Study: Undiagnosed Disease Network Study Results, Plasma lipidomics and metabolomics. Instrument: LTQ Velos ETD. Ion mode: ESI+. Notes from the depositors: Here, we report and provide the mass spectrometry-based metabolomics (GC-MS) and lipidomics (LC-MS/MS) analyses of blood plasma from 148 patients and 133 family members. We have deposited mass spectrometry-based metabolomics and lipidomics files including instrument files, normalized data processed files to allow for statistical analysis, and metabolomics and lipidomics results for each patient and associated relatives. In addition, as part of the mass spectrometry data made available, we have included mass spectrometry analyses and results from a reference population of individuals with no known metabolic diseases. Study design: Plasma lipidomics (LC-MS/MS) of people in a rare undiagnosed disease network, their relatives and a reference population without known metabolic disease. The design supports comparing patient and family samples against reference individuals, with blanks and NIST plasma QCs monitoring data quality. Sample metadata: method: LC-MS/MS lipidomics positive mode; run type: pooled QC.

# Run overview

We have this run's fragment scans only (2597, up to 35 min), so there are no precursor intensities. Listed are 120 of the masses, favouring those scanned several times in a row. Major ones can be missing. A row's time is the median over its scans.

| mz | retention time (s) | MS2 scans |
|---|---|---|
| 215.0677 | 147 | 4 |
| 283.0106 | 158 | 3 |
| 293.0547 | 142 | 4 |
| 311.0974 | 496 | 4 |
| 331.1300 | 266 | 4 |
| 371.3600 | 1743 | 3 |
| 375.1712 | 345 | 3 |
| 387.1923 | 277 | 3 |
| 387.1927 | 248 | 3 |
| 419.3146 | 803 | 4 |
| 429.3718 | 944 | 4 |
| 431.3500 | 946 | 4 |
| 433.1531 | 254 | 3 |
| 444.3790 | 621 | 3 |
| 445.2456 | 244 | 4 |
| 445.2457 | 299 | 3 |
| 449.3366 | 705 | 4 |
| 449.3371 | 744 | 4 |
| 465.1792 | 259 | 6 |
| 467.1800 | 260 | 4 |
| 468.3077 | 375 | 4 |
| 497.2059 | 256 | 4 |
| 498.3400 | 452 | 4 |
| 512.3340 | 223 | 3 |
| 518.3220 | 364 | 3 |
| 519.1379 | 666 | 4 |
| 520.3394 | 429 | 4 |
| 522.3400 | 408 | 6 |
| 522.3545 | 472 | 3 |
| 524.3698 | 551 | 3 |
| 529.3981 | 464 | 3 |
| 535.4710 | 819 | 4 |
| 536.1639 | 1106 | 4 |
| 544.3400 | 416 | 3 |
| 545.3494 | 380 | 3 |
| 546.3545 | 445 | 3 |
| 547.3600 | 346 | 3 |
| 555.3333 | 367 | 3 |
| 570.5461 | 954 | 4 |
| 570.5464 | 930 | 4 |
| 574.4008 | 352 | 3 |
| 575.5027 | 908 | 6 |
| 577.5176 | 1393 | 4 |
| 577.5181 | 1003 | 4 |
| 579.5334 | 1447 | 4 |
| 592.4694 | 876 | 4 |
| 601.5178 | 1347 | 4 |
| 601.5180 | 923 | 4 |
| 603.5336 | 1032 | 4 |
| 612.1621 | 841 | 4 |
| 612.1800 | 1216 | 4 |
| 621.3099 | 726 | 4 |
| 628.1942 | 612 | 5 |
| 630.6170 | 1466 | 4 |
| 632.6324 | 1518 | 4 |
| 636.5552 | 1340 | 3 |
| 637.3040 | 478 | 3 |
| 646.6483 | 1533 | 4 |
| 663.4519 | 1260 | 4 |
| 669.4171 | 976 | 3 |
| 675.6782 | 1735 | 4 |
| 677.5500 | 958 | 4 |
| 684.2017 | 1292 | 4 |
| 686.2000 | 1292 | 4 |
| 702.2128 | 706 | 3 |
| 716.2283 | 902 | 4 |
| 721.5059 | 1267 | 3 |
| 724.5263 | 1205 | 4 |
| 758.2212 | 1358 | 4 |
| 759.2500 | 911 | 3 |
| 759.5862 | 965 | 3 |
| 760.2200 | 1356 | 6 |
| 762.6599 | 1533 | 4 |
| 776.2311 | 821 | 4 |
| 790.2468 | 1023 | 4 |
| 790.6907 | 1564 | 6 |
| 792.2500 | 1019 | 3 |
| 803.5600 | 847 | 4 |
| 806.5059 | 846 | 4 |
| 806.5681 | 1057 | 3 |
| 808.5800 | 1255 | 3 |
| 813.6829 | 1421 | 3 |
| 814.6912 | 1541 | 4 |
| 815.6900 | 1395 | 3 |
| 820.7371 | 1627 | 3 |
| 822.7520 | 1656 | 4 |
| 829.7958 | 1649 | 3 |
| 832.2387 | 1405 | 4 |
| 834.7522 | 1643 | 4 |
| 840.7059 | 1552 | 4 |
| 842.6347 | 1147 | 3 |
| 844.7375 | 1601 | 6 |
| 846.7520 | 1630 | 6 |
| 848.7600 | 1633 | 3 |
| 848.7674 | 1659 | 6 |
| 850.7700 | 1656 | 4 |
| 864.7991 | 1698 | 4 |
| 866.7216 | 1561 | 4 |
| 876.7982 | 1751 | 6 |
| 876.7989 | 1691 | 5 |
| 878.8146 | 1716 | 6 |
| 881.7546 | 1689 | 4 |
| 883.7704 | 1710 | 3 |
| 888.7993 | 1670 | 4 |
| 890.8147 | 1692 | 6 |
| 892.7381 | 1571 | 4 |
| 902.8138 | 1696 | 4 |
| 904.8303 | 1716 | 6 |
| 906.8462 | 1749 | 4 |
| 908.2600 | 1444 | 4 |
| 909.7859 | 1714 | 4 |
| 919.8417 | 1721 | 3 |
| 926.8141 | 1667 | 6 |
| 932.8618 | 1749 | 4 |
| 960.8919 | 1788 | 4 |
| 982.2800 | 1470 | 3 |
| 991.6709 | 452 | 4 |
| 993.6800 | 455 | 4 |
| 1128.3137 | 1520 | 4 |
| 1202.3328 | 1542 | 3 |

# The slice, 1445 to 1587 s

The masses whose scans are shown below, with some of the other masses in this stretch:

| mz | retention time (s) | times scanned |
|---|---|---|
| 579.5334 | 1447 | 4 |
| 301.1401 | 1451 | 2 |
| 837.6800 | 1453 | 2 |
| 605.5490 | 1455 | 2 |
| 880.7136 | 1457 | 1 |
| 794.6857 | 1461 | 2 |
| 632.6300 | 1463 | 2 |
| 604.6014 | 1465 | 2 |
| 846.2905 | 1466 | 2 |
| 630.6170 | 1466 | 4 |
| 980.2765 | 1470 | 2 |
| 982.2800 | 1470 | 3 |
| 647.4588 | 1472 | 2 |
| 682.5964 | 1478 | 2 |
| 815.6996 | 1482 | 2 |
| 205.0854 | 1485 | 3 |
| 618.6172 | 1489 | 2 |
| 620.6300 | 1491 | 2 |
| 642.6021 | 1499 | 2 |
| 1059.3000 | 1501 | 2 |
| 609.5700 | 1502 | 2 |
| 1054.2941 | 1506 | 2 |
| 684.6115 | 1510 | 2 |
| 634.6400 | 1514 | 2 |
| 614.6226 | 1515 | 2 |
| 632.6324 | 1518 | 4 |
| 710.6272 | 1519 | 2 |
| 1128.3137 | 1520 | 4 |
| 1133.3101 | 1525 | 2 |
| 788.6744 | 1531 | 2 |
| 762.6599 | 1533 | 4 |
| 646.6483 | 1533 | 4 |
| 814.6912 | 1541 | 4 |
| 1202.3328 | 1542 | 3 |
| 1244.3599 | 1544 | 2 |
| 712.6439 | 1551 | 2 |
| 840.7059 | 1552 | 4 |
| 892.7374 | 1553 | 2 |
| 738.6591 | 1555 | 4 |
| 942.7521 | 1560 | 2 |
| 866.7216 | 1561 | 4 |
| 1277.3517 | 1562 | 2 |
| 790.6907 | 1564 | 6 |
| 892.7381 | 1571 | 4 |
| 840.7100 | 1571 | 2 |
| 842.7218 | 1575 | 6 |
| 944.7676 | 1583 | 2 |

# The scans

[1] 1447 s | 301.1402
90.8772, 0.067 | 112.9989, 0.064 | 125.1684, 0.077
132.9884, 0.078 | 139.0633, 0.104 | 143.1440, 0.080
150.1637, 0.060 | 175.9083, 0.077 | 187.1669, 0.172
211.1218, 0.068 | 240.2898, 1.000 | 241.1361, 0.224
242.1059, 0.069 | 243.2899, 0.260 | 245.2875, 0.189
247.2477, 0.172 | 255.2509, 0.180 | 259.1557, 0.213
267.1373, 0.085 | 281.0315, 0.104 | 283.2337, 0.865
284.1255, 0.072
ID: The ion is C16H22NaO4+. Another ion of the same compound would help confirm this.

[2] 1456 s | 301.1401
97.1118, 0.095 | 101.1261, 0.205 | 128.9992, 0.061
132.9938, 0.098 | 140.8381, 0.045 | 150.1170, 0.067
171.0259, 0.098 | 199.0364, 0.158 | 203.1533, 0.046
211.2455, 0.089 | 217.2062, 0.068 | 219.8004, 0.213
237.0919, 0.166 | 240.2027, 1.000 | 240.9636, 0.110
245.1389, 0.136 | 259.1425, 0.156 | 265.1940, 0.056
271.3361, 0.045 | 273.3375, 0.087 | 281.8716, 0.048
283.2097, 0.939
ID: The ion is C16H22NaO4+. Another ion of the same compound would help confirm this.

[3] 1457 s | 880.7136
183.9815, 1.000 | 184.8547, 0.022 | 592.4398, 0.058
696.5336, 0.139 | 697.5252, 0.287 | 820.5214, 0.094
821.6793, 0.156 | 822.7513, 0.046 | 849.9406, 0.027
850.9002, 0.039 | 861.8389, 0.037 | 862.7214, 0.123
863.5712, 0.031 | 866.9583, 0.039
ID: The ion is C52H99NO7P+. A better scan would help confirm this.

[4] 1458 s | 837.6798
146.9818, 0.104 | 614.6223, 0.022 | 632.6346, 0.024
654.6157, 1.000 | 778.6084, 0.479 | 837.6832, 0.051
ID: Probably SM 42:1;O2, C47H95N2O6P, as [M+Na]+. Confidence 0.83.
Peak formulas, by exact mass:
  837.6832: C47H95N2NaO6P+ precursor
  778.6084: C44H86NNaO6P+ loss of C3H9N
  146.9818: C2H5NaO4P+

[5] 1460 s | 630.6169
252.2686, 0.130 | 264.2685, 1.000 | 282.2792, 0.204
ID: Tentatively the lipid Cer 42:2;O2 (C42H81NO3, [M+H-H2O]+). Confidence 0.67.
Peak formulas, by exact mass:
  282.2792: C18H36NO+
  264.2685: C18H34N+
  252.2686: C17H34N+

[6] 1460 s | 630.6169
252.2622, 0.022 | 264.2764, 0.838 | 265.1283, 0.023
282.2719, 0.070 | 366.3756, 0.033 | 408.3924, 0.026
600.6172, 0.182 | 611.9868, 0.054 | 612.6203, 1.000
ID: The ion is C42H80NO2+. A better scan would help confirm this. Much of the strong signal is not assigned to this ion.

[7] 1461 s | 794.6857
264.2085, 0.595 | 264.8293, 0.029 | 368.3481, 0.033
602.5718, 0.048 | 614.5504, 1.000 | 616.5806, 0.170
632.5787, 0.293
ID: The ion is C48H92NO7+. A better scan would help confirm this.

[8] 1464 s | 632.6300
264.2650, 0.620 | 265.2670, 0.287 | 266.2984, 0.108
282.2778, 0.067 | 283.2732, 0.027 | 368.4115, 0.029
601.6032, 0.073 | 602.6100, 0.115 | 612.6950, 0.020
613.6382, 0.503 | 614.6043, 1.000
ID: The ion is C42H82NO2+. A better scan would help confirm this. Much of the strong signal is not assigned to this ion.

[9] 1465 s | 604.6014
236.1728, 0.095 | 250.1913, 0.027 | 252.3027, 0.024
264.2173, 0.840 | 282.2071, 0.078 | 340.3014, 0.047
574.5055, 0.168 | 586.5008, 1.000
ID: Tentative composition C40H78NO2+. A better scan would help confirm this. Much of the strong signal is not assigned to this ion.

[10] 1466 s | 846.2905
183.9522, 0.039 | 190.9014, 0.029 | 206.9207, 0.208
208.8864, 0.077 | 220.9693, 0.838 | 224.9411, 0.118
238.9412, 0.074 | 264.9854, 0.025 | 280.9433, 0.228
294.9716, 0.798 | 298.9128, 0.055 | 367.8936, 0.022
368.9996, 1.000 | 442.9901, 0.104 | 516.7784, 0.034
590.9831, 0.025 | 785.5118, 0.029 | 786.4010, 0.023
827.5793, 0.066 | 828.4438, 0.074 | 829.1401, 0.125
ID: Likely siloxane background ion. A better scan would help confirm this. Confidence 0.93.

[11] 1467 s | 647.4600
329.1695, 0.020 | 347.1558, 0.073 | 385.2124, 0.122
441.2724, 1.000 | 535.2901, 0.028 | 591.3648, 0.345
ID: Tentative composition C42H64O3P+. A better scan would help confirm this. Much of the strong signal is not assigned to this ion.

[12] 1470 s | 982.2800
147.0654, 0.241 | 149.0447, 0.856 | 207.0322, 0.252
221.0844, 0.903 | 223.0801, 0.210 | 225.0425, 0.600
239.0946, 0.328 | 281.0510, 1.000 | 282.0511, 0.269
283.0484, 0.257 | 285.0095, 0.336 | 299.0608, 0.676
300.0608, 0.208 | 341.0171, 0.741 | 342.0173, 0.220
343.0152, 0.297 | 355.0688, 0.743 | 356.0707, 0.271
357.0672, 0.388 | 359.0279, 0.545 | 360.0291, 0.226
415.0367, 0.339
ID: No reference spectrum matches. No confident formula. Small ions: 149.0447 C5H9O5+, 147.0654 C6H11O4+.

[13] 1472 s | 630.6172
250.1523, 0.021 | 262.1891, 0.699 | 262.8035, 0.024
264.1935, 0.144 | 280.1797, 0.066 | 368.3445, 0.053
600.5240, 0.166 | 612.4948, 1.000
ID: The ion is C42H80NO2+. A better scan would help confirm this. Much of the strong signal is not assigned to this ion.

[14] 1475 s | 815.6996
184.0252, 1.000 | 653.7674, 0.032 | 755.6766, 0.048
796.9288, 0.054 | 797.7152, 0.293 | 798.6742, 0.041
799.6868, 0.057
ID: Tentative composition C47H96N2O6P+. A better scan would help confirm this. Confidence 0.86.
Peak formulas, by exact mass:
  798.6742: C47H93NO6P+ loss of NH3
  755.6766: C45H92N2O4P+ loss of C2H4O2

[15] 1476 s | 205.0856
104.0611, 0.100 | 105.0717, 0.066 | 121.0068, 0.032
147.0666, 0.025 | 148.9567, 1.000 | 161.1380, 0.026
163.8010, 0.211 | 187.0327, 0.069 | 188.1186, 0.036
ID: Tentative composition C12H13O3+. A better scan would help confirm this. Much of the strong signal is not assigned to this ion.

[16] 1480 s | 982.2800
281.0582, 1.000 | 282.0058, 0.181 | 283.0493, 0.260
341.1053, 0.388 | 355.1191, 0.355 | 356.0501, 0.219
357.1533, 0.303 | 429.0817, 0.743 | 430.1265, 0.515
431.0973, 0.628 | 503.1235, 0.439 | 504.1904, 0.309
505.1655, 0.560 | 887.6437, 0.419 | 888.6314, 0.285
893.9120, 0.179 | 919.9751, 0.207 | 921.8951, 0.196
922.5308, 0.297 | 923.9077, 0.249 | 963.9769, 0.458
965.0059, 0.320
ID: Tentative composition C43H52NO25+. Confidence 0.59.
Peak formulas, by exact mass:
  505.1655: C32H25O6+
  504.1904: C18H34NO15+
  503.1235: C17H27O17+
  431.0973: C21H19O10+
  430.1265: C22H22O9+•
  429.0817: C21H17O10+
  357.1533: C17H25O8+
  355.1191: C23H17NO3+•
  341.1053: C22H15NO3+•

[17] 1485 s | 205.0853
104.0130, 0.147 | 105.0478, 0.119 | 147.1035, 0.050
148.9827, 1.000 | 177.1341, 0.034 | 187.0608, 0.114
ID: Tentative composition C12H13O3+. A better scan would help confirm this. Much of the strong signal is not assigned to this ion.

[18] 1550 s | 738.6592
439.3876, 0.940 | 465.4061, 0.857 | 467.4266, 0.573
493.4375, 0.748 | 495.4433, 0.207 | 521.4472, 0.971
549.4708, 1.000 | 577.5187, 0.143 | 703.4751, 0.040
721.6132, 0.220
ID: The ion is C45H88NO6+. A better scan would help confirm this.

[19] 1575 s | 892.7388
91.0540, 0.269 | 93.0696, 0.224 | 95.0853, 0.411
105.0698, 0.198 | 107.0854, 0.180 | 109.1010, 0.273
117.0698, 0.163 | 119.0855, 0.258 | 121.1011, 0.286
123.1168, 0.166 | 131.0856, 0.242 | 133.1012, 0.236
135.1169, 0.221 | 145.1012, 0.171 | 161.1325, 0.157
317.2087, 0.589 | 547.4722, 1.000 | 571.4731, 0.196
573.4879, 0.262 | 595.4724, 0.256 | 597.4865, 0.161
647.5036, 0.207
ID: triacylglycerol; TG 54:8; C57H94O6; [M+NH4]+. Only the total of carbons and double bonds is known.
Peak formulas, by exact mass:
  647.5036: C43H67O4+
  597.4865: C39H65O4+
  595.4724: C39H63O4+
  573.4879: C37H65O4+
  571.4731: C37H63O4+
  547.4722: C35H63O4+
  161.1325: C12H17+
  145.1012: C11H13+
  135.1169: C10H15+
  133.1012: C10H13+
  131.0856: C10H11+
  123.1168: C9H15+
  121.1011: C9H13+
  119.0855: C9H11+
  117.0698: C9H9+
  109.1010: C8H13+
  107.0854: C8H11+
  105.0698: C8H9+
  95.0853: C7H11+
  93.0696: C7H9+
  91.0540: C7H7+

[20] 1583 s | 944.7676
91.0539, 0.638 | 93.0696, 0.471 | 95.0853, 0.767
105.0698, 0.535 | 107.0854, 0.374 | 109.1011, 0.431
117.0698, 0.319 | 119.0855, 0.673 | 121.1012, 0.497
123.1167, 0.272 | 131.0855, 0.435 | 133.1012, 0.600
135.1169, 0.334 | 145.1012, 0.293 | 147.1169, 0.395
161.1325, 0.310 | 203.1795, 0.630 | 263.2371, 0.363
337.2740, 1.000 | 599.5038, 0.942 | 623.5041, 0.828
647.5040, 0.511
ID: Level 3: TG 58:10 | C61H98O6 | [M+NH4]+.
Peak formulas, by exact mass:
  647.5040: C43H67O4+
  623.5041: C41H67O4+
  599.5038: C39H67O4+
  337.2740: C21H37O3+
  263.2371: C18H31O+
  203.1795: C15H23+
  161.1325: C12H17+
  147.1169: C11H15+
  145.1012: C11H13+
  135.1169: C10H15+
  133.1012: C10H13+
  131.0855: C10H11+
  123.1167: C9H15+
  121.1012: C9H13+
  119.0855: C9H11+
  117.0698: C9H9+
  109.1011: C8H13+
  107.0854: C8H11+
  105.0698: C8H9+
  95.0853: C7H11+
  93.0696: C7H9+
  91.0539: C7H7+

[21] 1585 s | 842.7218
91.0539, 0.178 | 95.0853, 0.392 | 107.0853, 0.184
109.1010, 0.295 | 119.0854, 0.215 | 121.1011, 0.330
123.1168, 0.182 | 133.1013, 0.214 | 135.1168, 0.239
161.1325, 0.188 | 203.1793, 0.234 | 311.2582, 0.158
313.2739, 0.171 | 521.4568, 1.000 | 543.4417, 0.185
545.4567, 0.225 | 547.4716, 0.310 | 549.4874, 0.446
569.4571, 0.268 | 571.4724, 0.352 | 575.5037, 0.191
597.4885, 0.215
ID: Lipid: TG 50:5 (C53H92O6, [M+NH4]+).
Peak formulas, by exact mass:
  597.4885: C39H65O4+
  575.5037: C37H67O4+
  571.4724: C37H63O4+
  569.4571: C37H61O4+
  549.4874: C35H65O4+
  547.4716: C35H63O4+
  545.4567: C35H61O4+
  543.4417: C35H59O4+
  521.4568: C33H61O4+
  313.2739: C19H37O3+
  311.2582: C19H35O3+
  203.1793: C15H23+
  161.1325: C12H17+
  135.1168: C10H15+
  133.1013: C10H13+
  123.1168: C9H15+
  121.1011: C9H13+
  119.0854: C9H11+
  109.1010: C8H13+
  107.0853: C8H11+
  95.0853: C7H11+
  91.0539: C7H7+

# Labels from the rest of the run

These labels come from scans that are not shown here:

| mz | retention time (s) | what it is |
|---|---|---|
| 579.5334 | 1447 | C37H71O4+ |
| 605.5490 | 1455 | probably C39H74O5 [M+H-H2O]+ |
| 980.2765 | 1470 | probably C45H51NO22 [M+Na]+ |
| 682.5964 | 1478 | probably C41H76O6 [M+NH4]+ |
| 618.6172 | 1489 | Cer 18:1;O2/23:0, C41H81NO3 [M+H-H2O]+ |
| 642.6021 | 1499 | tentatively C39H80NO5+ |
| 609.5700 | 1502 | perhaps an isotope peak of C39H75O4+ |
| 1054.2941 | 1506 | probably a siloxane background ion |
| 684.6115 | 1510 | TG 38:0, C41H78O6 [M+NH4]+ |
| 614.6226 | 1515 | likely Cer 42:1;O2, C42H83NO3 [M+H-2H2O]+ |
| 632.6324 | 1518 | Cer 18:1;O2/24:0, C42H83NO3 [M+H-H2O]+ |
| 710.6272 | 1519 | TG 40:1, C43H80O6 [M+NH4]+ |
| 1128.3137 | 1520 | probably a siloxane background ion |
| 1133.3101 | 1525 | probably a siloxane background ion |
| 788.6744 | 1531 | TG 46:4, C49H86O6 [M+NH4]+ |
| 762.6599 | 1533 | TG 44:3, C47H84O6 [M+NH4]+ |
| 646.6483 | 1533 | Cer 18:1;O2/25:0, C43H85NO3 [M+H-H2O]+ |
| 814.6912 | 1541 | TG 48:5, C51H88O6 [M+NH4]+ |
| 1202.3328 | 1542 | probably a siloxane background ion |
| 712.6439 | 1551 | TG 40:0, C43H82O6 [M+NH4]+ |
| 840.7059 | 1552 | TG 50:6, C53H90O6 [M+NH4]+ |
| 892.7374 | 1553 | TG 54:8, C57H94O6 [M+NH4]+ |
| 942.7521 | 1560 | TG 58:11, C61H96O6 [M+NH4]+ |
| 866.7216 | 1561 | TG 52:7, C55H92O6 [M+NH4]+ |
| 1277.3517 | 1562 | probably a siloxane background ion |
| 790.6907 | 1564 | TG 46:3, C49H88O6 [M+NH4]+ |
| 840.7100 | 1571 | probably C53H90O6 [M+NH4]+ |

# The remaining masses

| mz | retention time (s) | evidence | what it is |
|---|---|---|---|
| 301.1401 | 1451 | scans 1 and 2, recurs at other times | probably C16H22NaO4+ (perhaps background, or a peak's tail) |
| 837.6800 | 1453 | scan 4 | likely SM 42:1;O2, C47H95N2O6P [M+Na]+ |
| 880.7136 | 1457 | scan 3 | probably C52H99NO7P+ |
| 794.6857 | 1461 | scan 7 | probably C48H92NO7+ |
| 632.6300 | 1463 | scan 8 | probably C42H82NO2+ (the spectrum may be mixed) |
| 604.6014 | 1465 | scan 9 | tentatively C40H78NO2+ (the spectrum may be mixed) |
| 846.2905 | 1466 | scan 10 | probably a siloxane background ion |
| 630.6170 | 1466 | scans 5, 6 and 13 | tentatively Cer 42:2;O2, C42H81NO3 [M+H-H2O]+ |
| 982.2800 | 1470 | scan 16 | tentatively C43H52NO25+ |
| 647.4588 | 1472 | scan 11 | tentatively C42H64O3P+ (the spectrum may be mixed) |
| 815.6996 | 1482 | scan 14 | tentatively C47H96N2O6P+ |
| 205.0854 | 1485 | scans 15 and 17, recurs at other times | tentatively C12H13O3+ (the spectrum may be mixed) (perhaps background, or a peak's tail) |
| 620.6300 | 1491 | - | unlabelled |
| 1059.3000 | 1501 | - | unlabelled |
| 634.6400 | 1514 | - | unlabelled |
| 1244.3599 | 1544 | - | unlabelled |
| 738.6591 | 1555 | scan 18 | probably C45H88NO6+ |
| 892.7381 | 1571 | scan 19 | TG 54:8, C57H94O6 [M+NH4]+ |
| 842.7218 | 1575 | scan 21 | TG 50:5, C53H92O6 [M+NH4]+ |
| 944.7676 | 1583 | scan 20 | TG 58:10, C61H98O6 [M+NH4]+ |